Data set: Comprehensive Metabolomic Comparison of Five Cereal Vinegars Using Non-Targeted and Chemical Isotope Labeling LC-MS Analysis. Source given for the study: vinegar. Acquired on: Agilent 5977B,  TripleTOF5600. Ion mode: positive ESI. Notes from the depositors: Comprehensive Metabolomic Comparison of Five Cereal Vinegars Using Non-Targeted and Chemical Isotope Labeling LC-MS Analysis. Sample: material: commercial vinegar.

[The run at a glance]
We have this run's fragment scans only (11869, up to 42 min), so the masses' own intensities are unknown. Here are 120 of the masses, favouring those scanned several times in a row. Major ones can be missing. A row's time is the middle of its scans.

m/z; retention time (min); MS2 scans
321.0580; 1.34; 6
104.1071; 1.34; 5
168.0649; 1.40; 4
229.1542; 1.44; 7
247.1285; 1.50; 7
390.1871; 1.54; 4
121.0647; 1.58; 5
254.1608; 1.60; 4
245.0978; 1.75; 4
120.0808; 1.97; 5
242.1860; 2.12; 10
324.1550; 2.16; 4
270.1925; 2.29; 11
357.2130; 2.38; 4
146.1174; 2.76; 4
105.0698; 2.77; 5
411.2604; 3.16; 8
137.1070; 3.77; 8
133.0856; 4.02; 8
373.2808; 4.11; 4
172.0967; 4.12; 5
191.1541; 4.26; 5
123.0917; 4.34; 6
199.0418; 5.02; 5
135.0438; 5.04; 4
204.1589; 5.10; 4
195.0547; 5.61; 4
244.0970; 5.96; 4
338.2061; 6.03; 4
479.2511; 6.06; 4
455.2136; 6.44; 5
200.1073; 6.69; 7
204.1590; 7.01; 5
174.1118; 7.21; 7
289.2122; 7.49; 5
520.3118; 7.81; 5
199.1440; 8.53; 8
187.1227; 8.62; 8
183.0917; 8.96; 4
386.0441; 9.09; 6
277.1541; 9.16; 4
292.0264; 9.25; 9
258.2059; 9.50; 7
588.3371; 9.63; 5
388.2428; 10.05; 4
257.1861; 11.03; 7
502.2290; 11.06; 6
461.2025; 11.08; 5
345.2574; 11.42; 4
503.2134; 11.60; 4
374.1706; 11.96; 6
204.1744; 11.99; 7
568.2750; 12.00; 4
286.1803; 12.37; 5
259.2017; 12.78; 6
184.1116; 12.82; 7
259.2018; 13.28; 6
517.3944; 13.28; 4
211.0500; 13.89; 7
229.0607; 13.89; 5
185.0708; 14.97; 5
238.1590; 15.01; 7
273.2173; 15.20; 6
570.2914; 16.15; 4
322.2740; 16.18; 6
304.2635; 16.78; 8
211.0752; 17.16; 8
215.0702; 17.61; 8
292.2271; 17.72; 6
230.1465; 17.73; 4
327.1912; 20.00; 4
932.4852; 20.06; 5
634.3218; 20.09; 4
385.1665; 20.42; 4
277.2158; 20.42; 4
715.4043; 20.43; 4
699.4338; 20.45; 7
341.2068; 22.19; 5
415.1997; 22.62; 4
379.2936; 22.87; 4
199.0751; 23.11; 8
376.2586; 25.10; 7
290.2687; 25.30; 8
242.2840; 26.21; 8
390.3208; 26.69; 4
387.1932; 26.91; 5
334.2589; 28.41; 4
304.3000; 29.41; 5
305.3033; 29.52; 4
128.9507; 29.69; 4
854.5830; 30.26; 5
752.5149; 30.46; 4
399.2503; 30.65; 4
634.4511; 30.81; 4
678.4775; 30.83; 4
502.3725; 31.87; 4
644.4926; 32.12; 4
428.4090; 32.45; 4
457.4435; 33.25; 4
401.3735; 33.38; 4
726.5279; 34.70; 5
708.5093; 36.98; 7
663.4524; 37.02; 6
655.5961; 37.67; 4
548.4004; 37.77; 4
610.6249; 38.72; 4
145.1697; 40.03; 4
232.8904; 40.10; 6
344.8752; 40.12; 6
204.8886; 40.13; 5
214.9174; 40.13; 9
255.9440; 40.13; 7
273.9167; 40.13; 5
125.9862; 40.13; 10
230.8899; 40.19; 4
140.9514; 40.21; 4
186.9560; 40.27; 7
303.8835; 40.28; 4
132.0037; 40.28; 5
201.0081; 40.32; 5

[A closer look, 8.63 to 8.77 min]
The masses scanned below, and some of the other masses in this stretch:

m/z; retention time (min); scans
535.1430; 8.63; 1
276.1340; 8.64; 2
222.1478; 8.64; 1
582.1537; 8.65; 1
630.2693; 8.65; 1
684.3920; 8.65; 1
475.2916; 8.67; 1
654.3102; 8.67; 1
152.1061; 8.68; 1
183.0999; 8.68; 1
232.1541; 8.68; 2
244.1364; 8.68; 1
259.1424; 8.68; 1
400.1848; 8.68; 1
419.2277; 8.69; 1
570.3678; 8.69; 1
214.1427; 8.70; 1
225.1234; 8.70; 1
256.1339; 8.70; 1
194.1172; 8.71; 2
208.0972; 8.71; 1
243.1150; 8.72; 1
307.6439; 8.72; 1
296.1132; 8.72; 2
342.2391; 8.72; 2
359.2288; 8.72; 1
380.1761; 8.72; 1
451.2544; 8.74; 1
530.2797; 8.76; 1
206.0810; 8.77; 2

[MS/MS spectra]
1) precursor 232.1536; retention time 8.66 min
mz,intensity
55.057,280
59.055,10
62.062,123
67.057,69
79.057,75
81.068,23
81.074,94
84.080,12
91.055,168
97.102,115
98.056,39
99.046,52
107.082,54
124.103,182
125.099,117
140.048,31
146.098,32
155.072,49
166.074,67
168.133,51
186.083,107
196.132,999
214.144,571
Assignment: Ranked ion formulas (unconfirmed): C11H22NO4+ 0.93. The first would be C11H21NO4 as [M+H]+. If C11H22NO4+: assigned product ions: 214.144 C11H20NO3+, 196.132 C11H18NO2+, 155.072 C8H11O3+, 97.102 C7H13+, 91.055 C7H7+. Precursor loses H2O to 214.144, 2 H2O to 196.132.

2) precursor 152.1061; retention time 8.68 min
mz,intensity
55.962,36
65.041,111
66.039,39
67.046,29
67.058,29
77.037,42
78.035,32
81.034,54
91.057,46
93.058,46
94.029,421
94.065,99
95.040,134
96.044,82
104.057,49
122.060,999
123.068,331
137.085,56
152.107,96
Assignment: Likely formula C9H13NO ([M+H]+, ion C9H14NO+). (p = 0.91).
Fragment ions: 152.107 = C9H14NO+ precursor; 122.060 = C7H8NO+ (C2H6 lost); 96.044 = C5H6NO+ (C4H8 lost); 94.065 = C6H8N+ (C3H6O lost); 94.029 = C5H4NO+ (C4H10 lost); 81.034 = C5H5O+ (C4H9N lost)
Structure candidates for C9H13NO [M+H]+, most likely first: 6-butan-2-ylpyridin-3-ol, CCC(C)c1ccc(O)cn1 (0.09); 2-butan-2-ylpyridin-3-ol, CCC(C)c1ncccc1O (0.03); not listed (0.88)

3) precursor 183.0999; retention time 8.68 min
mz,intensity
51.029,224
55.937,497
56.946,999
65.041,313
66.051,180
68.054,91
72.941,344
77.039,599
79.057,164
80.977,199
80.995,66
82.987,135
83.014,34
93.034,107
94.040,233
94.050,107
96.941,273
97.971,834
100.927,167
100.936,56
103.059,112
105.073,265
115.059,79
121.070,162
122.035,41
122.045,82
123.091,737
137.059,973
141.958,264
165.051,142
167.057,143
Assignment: Precursor loses C2H6O to 137.059. Fragments with one fitting formula: 123.091 C7H11N2+.

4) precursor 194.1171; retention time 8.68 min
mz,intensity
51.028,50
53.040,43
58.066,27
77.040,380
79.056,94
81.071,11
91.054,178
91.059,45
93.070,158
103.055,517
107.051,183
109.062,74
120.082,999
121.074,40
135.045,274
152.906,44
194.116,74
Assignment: Tentatively Ethyl L-phenylalanate, CCOC(=O)C(N)Cc1ccccc1 (C11H15NO2, [M+H]+). (p = 0.60).
Fragment ions: 194.116 = C11H16NO2+ precursor; 135.045 = C8H7O2+ (C3H9N lost); 120.082 = C8H10N+ (C3H6O2 lost); 103.055 = C8H7+ (C3H9NO2 lost); 93.070 = C7H9+; 91.054 = C7H7+; 77.040 = C6H5+; 53.040 = C4H5+
Structure candidates for C11H15NO2 [M+H]+, most likely first: Ethyl L-phenylalanate, CCOC(=O)C(N)Cc1ccccc1 (0.60); not listed (0.40)

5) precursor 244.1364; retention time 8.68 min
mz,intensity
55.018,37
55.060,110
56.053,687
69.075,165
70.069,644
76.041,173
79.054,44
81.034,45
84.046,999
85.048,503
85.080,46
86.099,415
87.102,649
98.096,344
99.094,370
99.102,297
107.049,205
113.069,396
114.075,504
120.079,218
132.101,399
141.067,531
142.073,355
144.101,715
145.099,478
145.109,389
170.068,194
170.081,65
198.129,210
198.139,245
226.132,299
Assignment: Best ion formula, uncertain: C11H19N2O4+. What was isolated is the M+1 isotope of that ion.

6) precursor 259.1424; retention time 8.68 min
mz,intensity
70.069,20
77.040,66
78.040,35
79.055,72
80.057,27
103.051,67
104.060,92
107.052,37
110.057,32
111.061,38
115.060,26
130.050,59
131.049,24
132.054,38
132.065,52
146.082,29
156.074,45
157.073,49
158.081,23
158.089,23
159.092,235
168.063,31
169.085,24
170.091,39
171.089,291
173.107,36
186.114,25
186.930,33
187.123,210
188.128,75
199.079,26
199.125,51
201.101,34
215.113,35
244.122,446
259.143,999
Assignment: Fragments with one fitting formula: 159.092 C10H11N2+, 79.055 C6H7+, 77.040 C6H5+. Possible markers: 159.092 (tryptophan immonium).

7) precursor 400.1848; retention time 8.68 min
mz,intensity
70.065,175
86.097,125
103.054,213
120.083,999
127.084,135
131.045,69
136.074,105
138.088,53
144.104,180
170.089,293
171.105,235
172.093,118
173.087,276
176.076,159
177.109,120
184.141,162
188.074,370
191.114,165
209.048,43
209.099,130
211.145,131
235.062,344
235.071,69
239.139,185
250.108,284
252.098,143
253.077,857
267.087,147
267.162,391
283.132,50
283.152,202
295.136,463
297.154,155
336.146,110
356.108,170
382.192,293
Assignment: Fragments with one fitting formula: 103.054 C8H7+, 86.097 C5H12N+, 70.065 C4H8N+. Possible markers: 70.065 (proline immonium).

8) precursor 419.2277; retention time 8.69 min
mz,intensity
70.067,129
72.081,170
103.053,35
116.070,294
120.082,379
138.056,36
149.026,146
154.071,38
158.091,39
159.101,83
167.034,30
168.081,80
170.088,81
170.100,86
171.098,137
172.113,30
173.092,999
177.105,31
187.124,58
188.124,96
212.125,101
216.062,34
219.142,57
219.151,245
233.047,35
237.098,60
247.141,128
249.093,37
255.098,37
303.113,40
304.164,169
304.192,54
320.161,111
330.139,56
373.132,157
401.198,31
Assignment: Likely formula C21H30N4O5 ([M+H]+, ion C21H31N4O5+). (p = 0.91).
Fragment ions: 320.161 = C16H22N3O4+ (C5H9NO lost); 304.192 = C18H26NO3+; 304.164 = C16H22N3O3+; 247.141 = C9H19N4O4+; 237.098 = C10H13N4O3+; 212.125 = C6H18N3O5+; 187.124 = C12H15N2+; 173.092 = C7H13N2O3+; 168.081 = C12H10N+; 159.101 = C8H15O3+; 120.082 = C8H10N+; 72.081 = C4H10N+
Structure candidates for C21H30N4O5 [M+H]+, most likely first: CC(C)C(NC(=O)C(N)Cc1ccccc1)C(=O)N1CCCC1C(=O)NCC(=O)O (in silico) (0.14); not listed (0.86)

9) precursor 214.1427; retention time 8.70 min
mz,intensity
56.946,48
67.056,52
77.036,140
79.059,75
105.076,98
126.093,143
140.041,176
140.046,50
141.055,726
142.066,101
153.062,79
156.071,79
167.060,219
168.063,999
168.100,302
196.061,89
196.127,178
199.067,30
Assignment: Precursor loses C2H6O to 168.100.

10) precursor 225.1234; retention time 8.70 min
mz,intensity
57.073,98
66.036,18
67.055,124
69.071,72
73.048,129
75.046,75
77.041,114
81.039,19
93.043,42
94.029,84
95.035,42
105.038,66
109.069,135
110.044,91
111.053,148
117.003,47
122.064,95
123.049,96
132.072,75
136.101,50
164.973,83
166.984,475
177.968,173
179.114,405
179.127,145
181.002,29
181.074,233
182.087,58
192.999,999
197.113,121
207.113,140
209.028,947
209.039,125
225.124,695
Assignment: Best ion formula, uncertain: C11H17N2O3+. Some main peaks are unassigned, so the spectrum may be mixed.

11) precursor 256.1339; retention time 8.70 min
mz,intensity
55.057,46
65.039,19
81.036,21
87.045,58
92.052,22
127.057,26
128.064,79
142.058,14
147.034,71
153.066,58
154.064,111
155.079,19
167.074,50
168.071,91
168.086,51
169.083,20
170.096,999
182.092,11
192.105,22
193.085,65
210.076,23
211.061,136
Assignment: Ranked ion formulas (unconfirmed): C16H18NO2+ 0.80. The first would be C16H17NO2 as [M+H]+. If C16H18NO2+: fragment formulas: 170.096 C12H12N+, 154.064 C11H8N+, 87.045 C4H7O2+.

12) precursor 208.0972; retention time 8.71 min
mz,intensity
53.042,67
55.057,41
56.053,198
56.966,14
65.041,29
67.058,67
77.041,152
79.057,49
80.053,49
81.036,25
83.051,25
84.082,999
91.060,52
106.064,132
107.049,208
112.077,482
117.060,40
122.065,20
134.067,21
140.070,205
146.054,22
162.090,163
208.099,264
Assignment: Best ion formula, uncertain: C11H14NO3+. This spectrum alone may not be enough to confirm it. (p = 0.72).
Fragment ions: 208.099 = C11H14NO3+ precursor; 162.090 = C10H12NO+ (CH2O2 lost); 140.070 = C7H10NO2+ (C4H4O lost); 112.077 = C6H10NO+ (C5H4O2 lost); 107.049 = C7H7O+; 84.082 = C5H10N+
Structure candidates for C11H13NO3 [M+H]+, most likely first: 1-[2-(furan-2-yl)-2-oxoethyl]piperidin-2-one, O=C(CN1CCCCC1=O)c1ccco1 (0.48); not listed (0.52)

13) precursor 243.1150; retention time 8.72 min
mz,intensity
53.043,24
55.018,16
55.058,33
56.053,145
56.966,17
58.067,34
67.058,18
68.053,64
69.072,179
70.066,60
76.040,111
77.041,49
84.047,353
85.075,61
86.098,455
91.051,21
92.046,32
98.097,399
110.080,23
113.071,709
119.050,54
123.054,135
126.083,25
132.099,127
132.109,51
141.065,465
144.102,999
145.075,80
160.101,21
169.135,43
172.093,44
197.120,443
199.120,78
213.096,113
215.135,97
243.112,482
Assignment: Ranked ion formulas (unconfirmed): C11H19N2O2S+ 0.27. Fragments with one fitting formula: 113.071 C5H9N2O+, 98.097 C6H12N+, 85.075 C4H9N2+, 76.040 C2H6NO2+, 70.066 C4H8N+.

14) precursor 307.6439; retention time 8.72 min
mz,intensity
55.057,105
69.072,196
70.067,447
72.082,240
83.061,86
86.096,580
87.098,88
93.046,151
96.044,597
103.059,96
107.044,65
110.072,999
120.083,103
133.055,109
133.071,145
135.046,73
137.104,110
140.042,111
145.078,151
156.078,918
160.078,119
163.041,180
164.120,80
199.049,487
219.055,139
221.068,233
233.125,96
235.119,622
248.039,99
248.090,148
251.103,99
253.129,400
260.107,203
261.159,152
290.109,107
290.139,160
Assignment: Fragments with one fitting formula: 86.096 C5H12N+, 83.061 C4H7N2+. Possible markers: 86.096 (leucine or isoleucine immonium).

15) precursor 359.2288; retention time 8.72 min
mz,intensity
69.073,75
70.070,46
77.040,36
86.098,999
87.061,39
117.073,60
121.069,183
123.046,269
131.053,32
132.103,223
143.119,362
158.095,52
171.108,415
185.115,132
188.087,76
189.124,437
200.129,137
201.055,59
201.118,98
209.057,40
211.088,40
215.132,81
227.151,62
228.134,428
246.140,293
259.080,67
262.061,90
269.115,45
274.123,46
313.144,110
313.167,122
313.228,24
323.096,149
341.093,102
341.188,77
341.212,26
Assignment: Best ion formula, uncertain: C16H31N4O5+.

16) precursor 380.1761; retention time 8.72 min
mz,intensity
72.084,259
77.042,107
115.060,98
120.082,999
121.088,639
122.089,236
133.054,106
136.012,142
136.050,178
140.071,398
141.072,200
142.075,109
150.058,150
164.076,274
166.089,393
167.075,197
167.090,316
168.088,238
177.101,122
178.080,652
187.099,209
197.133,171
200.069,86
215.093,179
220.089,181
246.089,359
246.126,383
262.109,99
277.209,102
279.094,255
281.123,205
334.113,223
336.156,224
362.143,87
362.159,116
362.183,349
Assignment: Fragments with one fitting formula: 120.082 C8H10N+. Possible markers: 120.082 (phenylalanine immonium).

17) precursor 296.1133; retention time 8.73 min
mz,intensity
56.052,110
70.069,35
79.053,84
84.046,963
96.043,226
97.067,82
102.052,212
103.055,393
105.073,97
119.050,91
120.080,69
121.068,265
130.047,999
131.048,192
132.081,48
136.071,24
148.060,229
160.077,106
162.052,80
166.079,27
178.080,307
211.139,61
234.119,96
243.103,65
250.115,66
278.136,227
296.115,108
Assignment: Best ion formula, uncertain: C14H18NO6+.

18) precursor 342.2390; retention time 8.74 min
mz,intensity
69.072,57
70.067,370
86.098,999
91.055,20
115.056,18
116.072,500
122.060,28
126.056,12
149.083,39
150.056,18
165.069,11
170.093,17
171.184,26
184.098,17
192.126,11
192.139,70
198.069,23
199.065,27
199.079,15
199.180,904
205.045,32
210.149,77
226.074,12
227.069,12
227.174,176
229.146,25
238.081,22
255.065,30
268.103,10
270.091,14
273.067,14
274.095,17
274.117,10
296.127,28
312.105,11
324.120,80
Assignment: [M+H]+ of C17H31N3O4; a weak lead is Ile-Ile-Pro, CCC(C)C(N)C(=O)NC(C(=O)N1CCCC1C(=O)O)C(C)CC or something close to it. (p = 0.52). Likely class: Carboxylic acids and derivatives.
Fragment ions: 227.174 = C12H23N2O2+; 210.149 = C12H20NO2+; 199.180 = C11H23N2O+; 192.139 = C12H18NO+; 116.072 = C5H10NO2+; 86.098 = C5H12N+
Structure candidates for C17H31N3O4 [M+H]+, most likely first: Ile-Ile-Pro, CCC(C)C(N)C(=O)NC(C(=O)N1CCCC1C(=O)O)C(C)CC (0.12); Ile-Leu-Pro, CCC(C)C(N)C(=O)NC(CC(C)C)C(=O)N1CCCC1C(=O)O (0.08); Leu-Ile-Pro, CCC(C)C(NC(=O)C(N)CC(C)C)C(=O)N1CCCC1C(=O)O (0.05); Leu-Leu-Pro, CC(C)CC(N)C(=O)NC(CC(C)C)C(=O)N1CCCC1C(=O)O (0.05); not listed (0.70)

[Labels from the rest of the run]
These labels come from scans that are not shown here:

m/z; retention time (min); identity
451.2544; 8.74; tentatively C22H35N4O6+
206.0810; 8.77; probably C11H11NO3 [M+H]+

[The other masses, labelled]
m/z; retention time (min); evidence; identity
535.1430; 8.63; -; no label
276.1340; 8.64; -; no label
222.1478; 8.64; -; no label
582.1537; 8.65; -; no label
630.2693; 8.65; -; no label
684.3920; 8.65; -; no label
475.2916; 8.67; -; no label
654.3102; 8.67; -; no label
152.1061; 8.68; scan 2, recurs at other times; probably C9H13NO [M+H]+ (perhaps background, or a peak's tail)
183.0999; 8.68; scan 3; no label
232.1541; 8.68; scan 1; no label
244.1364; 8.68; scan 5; perhaps an isotope peak of C11H19N2O4+
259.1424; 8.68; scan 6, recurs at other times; no label (perhaps background, or a peak's tail)
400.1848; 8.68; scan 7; no label
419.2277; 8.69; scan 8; probably C21H30N4O5 [M+H]+
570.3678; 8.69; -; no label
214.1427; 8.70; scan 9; no label
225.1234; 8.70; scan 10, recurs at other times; tentatively C11H17N2O3+ (the spectrum may be mixed) (perhaps background, or a peak's tail)
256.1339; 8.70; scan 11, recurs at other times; no label (perhaps background, or a peak's tail)
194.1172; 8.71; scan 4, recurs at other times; tentatively Ethyl L-phenylalanate, C11H15NO2 [M+H]+ (perhaps background, or a peak's tail)
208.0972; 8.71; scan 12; tentatively C11H14NO3+
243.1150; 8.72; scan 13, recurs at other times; no label (perhaps background, or a peak's tail)
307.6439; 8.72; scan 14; no label
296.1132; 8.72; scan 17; tentatively C14H18NO6+
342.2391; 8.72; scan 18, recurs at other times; tentatively Ile-Ile-Pro or an isomer, C17H31N3O4 [M+H]+ (perhaps background, or a peak's tail)
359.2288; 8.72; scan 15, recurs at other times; tentatively C16H31N4O5+ (perhaps background, or a peak's tail)
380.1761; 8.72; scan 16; no label
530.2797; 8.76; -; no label